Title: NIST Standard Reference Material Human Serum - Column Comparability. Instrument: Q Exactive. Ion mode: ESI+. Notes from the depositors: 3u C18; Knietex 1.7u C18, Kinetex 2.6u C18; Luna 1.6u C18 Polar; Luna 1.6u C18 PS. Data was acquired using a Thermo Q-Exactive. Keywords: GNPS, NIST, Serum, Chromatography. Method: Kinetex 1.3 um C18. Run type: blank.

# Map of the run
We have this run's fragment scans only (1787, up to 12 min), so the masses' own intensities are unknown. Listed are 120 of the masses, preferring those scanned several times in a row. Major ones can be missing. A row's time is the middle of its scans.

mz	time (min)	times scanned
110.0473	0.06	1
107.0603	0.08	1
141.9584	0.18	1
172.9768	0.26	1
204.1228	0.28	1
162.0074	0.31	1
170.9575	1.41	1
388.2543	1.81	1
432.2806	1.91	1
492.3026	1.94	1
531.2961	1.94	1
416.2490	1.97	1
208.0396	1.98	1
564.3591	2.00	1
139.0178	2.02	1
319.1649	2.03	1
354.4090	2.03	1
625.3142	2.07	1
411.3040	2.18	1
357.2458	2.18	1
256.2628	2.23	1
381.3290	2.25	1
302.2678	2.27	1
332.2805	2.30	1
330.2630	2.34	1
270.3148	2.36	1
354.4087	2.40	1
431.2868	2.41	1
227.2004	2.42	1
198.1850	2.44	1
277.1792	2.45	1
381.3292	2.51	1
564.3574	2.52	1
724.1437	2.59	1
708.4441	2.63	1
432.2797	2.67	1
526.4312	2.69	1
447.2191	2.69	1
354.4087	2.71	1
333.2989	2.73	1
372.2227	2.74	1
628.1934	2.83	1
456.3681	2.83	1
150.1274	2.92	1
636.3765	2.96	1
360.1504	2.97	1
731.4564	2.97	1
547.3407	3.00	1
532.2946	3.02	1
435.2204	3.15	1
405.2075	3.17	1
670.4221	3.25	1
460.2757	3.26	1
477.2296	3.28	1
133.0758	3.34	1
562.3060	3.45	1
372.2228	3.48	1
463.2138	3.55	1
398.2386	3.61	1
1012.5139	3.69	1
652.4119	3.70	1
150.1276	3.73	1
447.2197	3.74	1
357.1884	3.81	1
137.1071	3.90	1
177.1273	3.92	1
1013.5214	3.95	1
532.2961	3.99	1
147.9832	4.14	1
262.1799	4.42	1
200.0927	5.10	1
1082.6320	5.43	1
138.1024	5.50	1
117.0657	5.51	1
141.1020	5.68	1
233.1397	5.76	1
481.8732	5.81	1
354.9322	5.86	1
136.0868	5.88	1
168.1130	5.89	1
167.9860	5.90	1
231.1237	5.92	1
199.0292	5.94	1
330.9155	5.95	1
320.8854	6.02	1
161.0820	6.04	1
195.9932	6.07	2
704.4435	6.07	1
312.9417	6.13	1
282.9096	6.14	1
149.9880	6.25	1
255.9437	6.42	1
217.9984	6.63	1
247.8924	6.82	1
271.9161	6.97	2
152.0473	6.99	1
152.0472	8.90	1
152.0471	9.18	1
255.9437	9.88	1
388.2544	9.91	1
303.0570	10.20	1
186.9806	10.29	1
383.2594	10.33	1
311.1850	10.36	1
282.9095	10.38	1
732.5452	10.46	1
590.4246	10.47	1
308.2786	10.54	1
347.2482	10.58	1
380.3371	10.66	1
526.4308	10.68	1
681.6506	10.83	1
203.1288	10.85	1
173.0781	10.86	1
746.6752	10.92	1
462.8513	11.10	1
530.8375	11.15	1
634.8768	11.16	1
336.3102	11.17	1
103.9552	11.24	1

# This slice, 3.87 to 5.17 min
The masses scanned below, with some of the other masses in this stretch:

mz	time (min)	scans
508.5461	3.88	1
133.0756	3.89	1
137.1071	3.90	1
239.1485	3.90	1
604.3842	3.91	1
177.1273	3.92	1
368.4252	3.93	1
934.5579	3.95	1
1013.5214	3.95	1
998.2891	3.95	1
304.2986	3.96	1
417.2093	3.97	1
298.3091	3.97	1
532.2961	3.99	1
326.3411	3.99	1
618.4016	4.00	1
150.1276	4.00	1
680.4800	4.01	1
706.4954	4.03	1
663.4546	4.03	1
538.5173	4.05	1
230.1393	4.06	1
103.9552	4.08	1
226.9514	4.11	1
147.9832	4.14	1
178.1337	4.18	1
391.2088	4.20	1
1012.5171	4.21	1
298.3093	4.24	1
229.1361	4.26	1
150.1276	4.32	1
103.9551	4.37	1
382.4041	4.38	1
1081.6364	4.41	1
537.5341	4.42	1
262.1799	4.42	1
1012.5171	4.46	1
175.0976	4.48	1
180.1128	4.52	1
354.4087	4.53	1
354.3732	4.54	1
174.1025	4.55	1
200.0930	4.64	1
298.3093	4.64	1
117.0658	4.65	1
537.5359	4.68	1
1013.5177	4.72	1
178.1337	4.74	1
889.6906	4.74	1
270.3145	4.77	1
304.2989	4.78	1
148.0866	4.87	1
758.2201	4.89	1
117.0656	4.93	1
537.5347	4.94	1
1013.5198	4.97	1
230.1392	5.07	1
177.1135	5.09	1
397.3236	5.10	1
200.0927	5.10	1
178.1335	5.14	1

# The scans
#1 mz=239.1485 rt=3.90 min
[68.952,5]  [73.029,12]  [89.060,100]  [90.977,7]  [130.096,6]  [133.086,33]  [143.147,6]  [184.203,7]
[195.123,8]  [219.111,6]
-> Likely pentaethylene glycol, OCCOCCOCCOCCOCCO or a close isomer (C10H22O6, [M+H]+). Confidence 0.78. Likely class: Organooxygen compounds.
Structure candidates for C10H22O6 [M+H]+, most likely first: pentaethylene glycol, OCCOCCOCCOCCOCCO (0.42) | not listed (0.58)
Assigned peaks: 195.123: C8H19O5+ loss of C2H4O | 133.086: C6H13O3+ | 89.060: C4H9O2+ | 73.029: C3H5O2+

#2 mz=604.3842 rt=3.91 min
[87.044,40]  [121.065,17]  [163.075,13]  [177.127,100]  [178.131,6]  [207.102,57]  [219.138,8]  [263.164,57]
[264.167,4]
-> [M+NH4]+ of C34H50O8; best candidate, uncertain: Cc1cc(CCC(=O)OCCOCCOCCOC(=O)CCc2cc(C)c(O)c(C(C)(C)C)c2)cc(C(C)(C)C)c1O. Confidence 0.62. Likely class: Benzene and substituted derivatives.
Structure candidates for C34H50O8 [M+NH4]+, most likely first: Cc1cc(CCC(=O)OCCOCCOCCOC(=O)CCc2cc(C)c(O)c(C(C)(C)C)c2)cc(C(C)(C)C)c1O (0.62) | not listed (0.38)
Assigned peaks: 263.164: C16H23O3+ | 219.138: C14H19O2+ | 207.102: C12H15O3+ | 177.127: C12H17O+ | 163.075: C10H11O2+ | 121.065: C8H9O+ | 87.044: C4H7O2+

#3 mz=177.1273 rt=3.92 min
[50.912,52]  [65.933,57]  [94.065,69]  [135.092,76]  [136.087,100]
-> Ion formula probably C12H17O+.

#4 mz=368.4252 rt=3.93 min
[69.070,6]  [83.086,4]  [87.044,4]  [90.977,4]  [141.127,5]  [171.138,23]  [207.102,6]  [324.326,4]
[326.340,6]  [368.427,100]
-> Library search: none. No confident formula. Low-mass fragments fit 141.127 C9H17O+, 87.044 C4H7O2+, 83.086 C6H11+, 69.070 C5H9+.

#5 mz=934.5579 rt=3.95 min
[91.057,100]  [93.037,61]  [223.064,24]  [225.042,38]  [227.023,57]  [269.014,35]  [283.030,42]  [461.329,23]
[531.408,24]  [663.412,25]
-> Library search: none. No confident formula.

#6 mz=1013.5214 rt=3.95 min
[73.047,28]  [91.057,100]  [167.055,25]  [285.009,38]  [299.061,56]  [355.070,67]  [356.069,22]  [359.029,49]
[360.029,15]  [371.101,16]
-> Reads as siloxane background ion. Confidence 0.95.

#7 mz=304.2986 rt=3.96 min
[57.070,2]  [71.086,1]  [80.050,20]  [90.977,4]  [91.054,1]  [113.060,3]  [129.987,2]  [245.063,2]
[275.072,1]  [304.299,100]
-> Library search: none. Formula candidates: C21H38N+, score 0.41. Low-mass fragments fit 91.054 C7H7+, 80.050 C5H6N+, 71.086 C5H11+, 57.070 C4H9+.

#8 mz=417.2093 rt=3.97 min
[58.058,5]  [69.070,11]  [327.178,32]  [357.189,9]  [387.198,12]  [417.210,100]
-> Ion formula probably C18H34NaO9+. Confidence 0.60.
Assigned peaks: 417.210: C18H34NaO9+ (precursor) | 387.198: C17H32NaO8+ loss of CH2O | 357.189: C16H30NaO7+ loss of C2H4O2 | 327.178: C15H28NaO6+ loss of C3H6O3 | 69.070: C5H9+

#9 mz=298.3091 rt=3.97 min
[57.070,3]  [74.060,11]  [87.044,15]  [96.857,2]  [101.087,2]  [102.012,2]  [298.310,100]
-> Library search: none. No confident formula. Low-mass fragments fit 87.044 C4H7O2+, 74.060 C3H8NO+, 57.070 C4H9+.

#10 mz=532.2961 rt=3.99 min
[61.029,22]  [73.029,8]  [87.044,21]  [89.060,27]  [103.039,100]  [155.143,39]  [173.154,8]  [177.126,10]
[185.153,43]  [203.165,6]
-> Ion formula probably C22H46NO13+. This spectrum alone may not be enough to confirm it. Confidence 0.67.
Structure candidates for C22H42O13 [M+NH4]+, most likely first: O=C(O)CCC(=O)OCCOCCOCCOCCOCCOCCOCCOCCOCCO (in silico) (0.08) | O=C(O)CCOCCOCCOCCOCCOCCOCCOCCOCCOCCC(=O)O (0.06) | not listed (0.86)
Assigned peaks: 203.165: C11H23O3+ | 185.153: C11H21O2+ | 177.126: C12H17O+ | 173.154: C10H21O2+ | 155.143: C10H19O+ | 103.039: C4H7O3+ | 89.060: C4H9O2+ | 87.044: C4H7O2+ | 73.029: C3H5O2+ | 61.029: C2H5O2+

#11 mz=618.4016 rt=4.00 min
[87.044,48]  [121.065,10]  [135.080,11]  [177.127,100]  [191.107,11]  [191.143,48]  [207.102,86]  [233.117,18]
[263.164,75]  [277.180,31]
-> Ion C35H56NO8+, likely [M+NH4]+ of C35H52O8; structure open. Confidence 0.93. Likely class: Benzene and substituted derivatives.
Structure candidates for C35H52O8 [M+NH4]+, most likely first: COc1c(C)cc(CCC(=O)OCCOCCOCCOC(=O)CCc2cc(C)c(O)c(C(C)(C)C)c2)cc1C(C)(C)C (0.06) | CCC(C)(C)c1cc(CCC(=O)OCCOCCOCCOC(=O)CCc2cc(C)c(O)c(C(C)(C)C)c2)cc(C)c1O (in silico) (0.05) | Cc1cc(CCC(=O)OCCOCCOCCOC(=O)CCc2cc(C(C)(C)C)c(O)c(C)c2C)cc(C(C)(C)C)c1O (in silico) (0.03) | not listed (0.86)
Assigned peaks: 277.180: C17H25O3+ | 263.164: C16H23O3+ | 233.117: C14H17O3+ | 207.102: C12H15O3+ | 191.143: C13H19O+ | 191.107: C12H15O2+ | 177.127: C12H17O+ | 135.080: C9H11O+ | 121.065: C8H9O+ | 87.044: C4H7O2+

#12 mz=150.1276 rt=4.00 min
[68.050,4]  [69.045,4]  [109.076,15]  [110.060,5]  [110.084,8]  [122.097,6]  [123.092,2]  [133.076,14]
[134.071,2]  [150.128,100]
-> Ion formula C10H16N+; adduct and structure open.

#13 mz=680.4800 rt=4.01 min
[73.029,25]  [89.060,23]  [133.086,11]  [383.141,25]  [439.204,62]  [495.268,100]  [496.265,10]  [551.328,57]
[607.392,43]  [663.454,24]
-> Ion formula C42H67NO4P+; adduct and structure open. Confidence 0.94. Likely class: Organic phosphoric acids and derivatives.
Assigned peaks: 663.454: C42H64O4P+ loss of NH3 | 607.392: C38H56O4P+ loss of C4H11N | 551.328: C34H48O4P+ | 439.204: C26H32O4P+ | 383.141: C22H24O4P+

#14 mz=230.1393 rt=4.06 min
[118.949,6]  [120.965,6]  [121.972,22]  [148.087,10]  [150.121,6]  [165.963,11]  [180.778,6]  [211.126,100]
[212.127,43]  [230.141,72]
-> Ion formula probably C12H16N5+. This ion alone may not settle the call.

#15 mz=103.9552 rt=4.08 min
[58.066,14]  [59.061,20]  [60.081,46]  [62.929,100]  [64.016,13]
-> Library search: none. No confident formula.

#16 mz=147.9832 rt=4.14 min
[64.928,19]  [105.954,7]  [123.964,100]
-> Reads as inorganic or metal-containing ion. Confidence 0.80.

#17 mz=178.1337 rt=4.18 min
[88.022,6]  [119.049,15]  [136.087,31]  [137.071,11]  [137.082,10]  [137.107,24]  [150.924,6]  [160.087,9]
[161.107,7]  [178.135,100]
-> Ion formula probably C10H16N3+.

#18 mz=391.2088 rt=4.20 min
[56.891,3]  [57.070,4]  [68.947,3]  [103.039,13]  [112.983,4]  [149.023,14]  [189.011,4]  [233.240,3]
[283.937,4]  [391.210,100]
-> Ion formula probably C20H32NaO6+. Confidence 0.86.
Assigned peaks: 391.210: C20H32NaO6+ (precursor) | 149.023: C8H5O3+ | 103.039: C4H7O3+ | 57.070: C4H9+

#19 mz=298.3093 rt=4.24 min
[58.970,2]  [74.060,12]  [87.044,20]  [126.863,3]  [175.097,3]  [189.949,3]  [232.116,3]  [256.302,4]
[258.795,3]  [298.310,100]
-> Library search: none. No confident formula. Low-mass fragments fit 87.044 C4H7O2+, 74.060 C3H8NO+.

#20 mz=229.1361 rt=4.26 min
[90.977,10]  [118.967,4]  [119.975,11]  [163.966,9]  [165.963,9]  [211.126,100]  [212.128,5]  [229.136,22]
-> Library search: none. Formula candidates: C11H21N2OS+, score 0.19. Losses from the precursor: H2O to 211.126.

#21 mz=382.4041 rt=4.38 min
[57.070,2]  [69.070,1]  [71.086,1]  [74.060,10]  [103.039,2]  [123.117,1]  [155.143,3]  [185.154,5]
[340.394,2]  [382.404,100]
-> Ion C25H52NO+, likely [M+H]+ of C25H51NO; structure open. Confidence 0.86. Likely class: Carboxylic acids and derivatives.
Assigned peaks: 382.404: C25H52NO+ (precursor) | 340.394: C23H50N+ loss of C2H2O | 155.143: C10H19O+ | 123.117: C9H15+ | 74.060: C3H8NO+ | 71.086: C5H11+ | 69.070: C5H9+ | 57.070: C4H9+

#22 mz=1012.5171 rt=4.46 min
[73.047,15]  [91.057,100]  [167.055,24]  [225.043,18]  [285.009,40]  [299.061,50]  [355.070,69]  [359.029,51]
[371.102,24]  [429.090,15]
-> Reads as siloxane background ion. Confidence 0.95.

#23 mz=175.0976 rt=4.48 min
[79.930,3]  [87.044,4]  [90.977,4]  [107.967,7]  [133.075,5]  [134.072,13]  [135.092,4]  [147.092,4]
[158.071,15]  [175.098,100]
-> Ion formula C9H11N4+; adduct and structure open. Confidence 1.00.
Assigned peaks: 175.098: C9H11N4+ (precursor) | 158.071: C9H8N3+ loss of NH3 | 135.092: C8H11N2+ loss of CN2 | 134.072: C7H8N3+ loss of C2H3N | 133.075: C8H9N2+ loss of CH2N2

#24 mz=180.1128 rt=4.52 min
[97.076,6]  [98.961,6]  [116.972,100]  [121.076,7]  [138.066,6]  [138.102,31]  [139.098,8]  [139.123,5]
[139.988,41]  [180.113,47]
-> Ion C9H14N3O+, likely [M+H]+ of C9H13N3O; structure open.

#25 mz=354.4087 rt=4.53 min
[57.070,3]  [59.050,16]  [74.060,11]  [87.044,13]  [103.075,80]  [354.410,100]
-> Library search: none. No confident formula. Low-mass fragments fit 103.075 C5H11O2+, 87.044 C4H7O2+, 74.060 C3H8NO+, 59.050 C3H7O+.

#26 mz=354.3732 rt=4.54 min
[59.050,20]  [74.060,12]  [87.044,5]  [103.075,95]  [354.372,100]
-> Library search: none. No confident formula. Low-mass fragments fit 103.075 C5H11O2+, 87.044 C4H7O2+, 74.060 C3H8NO+, 59.050 C3H7O+.

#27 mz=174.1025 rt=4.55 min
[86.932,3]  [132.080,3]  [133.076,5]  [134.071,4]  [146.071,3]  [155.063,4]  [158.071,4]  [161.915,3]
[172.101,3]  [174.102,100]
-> Ion formula probably C10H12N3+.

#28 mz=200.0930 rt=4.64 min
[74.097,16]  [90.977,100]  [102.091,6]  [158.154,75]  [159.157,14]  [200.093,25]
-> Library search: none. No confident formula. Low-mass fragments fit 102.091 C5H12NO+, 74.097 C4H12N+.

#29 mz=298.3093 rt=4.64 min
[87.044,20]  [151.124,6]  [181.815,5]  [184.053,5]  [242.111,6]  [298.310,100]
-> Ion formula probably C19H40NO+.

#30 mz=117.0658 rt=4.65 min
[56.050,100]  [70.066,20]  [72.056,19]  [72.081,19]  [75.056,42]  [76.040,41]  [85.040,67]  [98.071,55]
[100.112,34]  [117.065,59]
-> Ion formula C4H9N2O2+; adduct and structure open. Confidence 1.00.
Assigned peaks: 117.065: C4H9N2O2+ (precursor) | 85.040: C3H5N2O+ loss of CH4O | 76.040: C2H6NO2+ loss of C2H3N | 75.056: C2H7N2O+ loss of C2H2O | 56.050: C3H6N+ loss of CH3NO2

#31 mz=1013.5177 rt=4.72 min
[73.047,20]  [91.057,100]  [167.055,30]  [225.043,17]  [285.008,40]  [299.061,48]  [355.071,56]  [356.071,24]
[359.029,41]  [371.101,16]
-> Reads as siloxane background ion. Confidence 0.95.

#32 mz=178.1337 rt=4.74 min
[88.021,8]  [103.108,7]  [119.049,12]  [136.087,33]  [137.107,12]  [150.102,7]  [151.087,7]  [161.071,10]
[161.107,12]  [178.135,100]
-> Ion formula C10H16N3+; adduct and structure open. Confidence 0.92.
Assigned peaks: 178.135: C10H16N3+ (precursor) | 161.107: C10H13N2+ loss of NH3 | 150.102: C8H12N3+ loss of C2H4 | 137.107: C8H13N2+ loss of C2H3N | 136.087: C7H10N3+ loss of C3H6

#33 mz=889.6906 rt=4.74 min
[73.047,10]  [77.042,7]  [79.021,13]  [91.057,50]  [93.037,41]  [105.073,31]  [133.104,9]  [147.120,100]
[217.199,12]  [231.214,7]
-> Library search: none. No confident formula.

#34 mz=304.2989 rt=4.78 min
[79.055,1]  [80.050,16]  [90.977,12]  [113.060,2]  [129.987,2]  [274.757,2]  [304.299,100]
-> Ion formula probably C21H38N+. This scan alone may not settle the call.

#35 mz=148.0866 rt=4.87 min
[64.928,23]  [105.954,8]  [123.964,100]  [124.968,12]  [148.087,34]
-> Ion formula probably C8H10N3+. Possibly formed in the source. Much of the strong signal is not assigned to this ion.

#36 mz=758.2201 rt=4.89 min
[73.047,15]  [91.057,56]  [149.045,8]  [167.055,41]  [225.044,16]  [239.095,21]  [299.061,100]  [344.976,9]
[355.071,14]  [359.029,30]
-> Reads as siloxane background ion. Confidence 0.95.

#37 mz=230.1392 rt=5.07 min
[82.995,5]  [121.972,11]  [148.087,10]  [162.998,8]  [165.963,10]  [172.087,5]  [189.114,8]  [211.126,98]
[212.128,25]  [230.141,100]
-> Ion formula probably C12H16N5+. This ion alone may not settle the call.

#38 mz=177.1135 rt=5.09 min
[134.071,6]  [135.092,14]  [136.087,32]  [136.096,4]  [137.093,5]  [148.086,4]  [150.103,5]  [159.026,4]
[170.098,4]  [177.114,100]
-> Ion formula probably C9H13N4+. Confidence 0.88.
Assigned peaks: 177.114: C9H13N4+ (precursor) | 150.103: C8H12N3+ loss of HCN | 148.086: C8H10N3+ loss of CH3N | 136.087: C7H10N3+ loss of C2H3N | 135.092: C8H11N2+ loss of CH2N2 | 134.071: C7H8N3+ loss of C2H5N

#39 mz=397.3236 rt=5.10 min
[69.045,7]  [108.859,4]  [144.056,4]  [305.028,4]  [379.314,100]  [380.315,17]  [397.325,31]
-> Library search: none. Formula candidates: C23H45N2OS+, score 0.21. Losses from the precursor: H2O to 379.314. Low-mass fragments fit 69.045 C3H5N2+.

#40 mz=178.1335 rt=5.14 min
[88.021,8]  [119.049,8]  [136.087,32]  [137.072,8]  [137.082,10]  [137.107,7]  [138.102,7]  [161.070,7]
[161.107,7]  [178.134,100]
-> Ion formula probably C10H16N3+. Confidence 0.78.
Assigned peaks: 178.134: C10H16N3+ (precursor) | 161.107: C10H13N2+ loss of NH3 | 138.102: C7H12N3+ loss of C3H4 | 137.107: C8H13N2+ loss of C2H3N | 136.087: C7H10N3+ loss of C3H6

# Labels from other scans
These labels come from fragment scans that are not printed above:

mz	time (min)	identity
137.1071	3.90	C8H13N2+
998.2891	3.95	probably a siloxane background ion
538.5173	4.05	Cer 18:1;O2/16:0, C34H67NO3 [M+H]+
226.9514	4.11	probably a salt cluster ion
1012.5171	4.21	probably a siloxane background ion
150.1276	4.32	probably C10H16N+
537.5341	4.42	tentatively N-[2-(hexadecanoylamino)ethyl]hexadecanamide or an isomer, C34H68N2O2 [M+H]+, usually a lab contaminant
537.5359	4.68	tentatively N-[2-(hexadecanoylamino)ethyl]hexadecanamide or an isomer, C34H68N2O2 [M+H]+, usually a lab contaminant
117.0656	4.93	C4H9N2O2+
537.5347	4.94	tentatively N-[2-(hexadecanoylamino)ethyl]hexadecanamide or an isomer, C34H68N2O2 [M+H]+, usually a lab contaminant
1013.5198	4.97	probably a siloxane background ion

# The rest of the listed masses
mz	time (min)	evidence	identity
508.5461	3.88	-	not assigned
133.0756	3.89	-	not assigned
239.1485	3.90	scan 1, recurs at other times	likely pentaethylene glycol or an isomer, C10H22O6 [M+H]+, usually a lab contaminant (perhaps background, or a peak's tail)
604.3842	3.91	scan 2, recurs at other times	tentatively Cc1cc(CCC(=O)OCCOCCOCCOC(=O)CCc2cc(C)c(O)c(C(C)(C)C)c2)cc(C(C)(C)C)c1O, C34H50O8 [M+NH4]+, usually a lab contaminant (perhaps background, or a peak's tail)
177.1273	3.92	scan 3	tentatively C12H17O+
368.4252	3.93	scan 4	not assigned
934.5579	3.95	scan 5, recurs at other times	not assigned (perhaps background, or a peak's tail)
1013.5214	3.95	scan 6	probably a siloxane background ion
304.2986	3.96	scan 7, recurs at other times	not assigned (perhaps background, or a peak's tail)
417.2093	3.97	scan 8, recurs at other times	tentatively C18H34NaO9+ (perhaps background, or a peak's tail)
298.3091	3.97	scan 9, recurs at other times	not assigned (perhaps background, or a peak's tail)
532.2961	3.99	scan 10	tentatively C22H46NO13+
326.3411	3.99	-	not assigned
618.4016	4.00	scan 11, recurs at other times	probably C35H52O8 [M+NH4]+ (perhaps background, or a peak's tail)
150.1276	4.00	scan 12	probably C10H16N+
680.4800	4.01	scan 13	C42H67NO4P+
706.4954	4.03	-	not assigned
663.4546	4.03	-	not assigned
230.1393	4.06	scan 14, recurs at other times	tentatively C12H16N5+ (perhaps background, or a peak's tail)
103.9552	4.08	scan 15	not assigned
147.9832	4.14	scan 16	probably an inorganic or metal-containing ion
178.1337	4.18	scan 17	tentatively C10H16N3+
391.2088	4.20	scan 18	tentatively C20H32NaO6+
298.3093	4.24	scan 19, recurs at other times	not assigned (perhaps background, or a peak's tail)
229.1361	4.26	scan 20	not assigned
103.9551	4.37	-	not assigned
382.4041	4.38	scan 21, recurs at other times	probably C25H51NO [M+H]+ (perhaps background, or a peak's tail)
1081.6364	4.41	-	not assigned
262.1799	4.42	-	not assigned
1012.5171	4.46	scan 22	probably a siloxane background ion
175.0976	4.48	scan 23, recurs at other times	C9H11N4+ (perhaps background, or a peak's tail)
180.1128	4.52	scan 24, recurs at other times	probably C9H13N3O [M+H]+ (perhaps background, or a peak's tail)
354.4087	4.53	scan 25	not assigned
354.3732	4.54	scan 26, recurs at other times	not assigned (perhaps background, or a peak's tail)
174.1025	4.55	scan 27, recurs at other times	tentatively C10H12N3+ (perhaps background, or a peak's tail)
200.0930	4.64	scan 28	not assigned
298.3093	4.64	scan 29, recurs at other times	tentatively C19H40NO+ (perhaps background, or a peak's tail)
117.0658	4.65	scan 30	C4H9N2O2+
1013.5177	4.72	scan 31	probably a siloxane background ion
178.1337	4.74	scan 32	C10H16N3+
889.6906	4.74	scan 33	not assigned
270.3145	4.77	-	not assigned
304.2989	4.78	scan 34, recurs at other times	tentatively C21H38N+ (perhaps background, or a peak's tail)
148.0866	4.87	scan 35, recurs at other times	tentatively C8H10N3+ (the spectrum may be mixed) (perhaps background, or a peak's tail)
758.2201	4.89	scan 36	probably a siloxane background ion
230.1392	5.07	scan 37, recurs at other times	tentatively C12H16N5+ (perhaps background, or a peak's tail)
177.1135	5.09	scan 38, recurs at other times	tentatively C9H13N4+ (perhaps background, or a peak's tail)
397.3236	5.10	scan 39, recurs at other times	not assigned (perhaps background, or a peak's tail)
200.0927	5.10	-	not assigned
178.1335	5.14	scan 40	tentatively C10H16N3+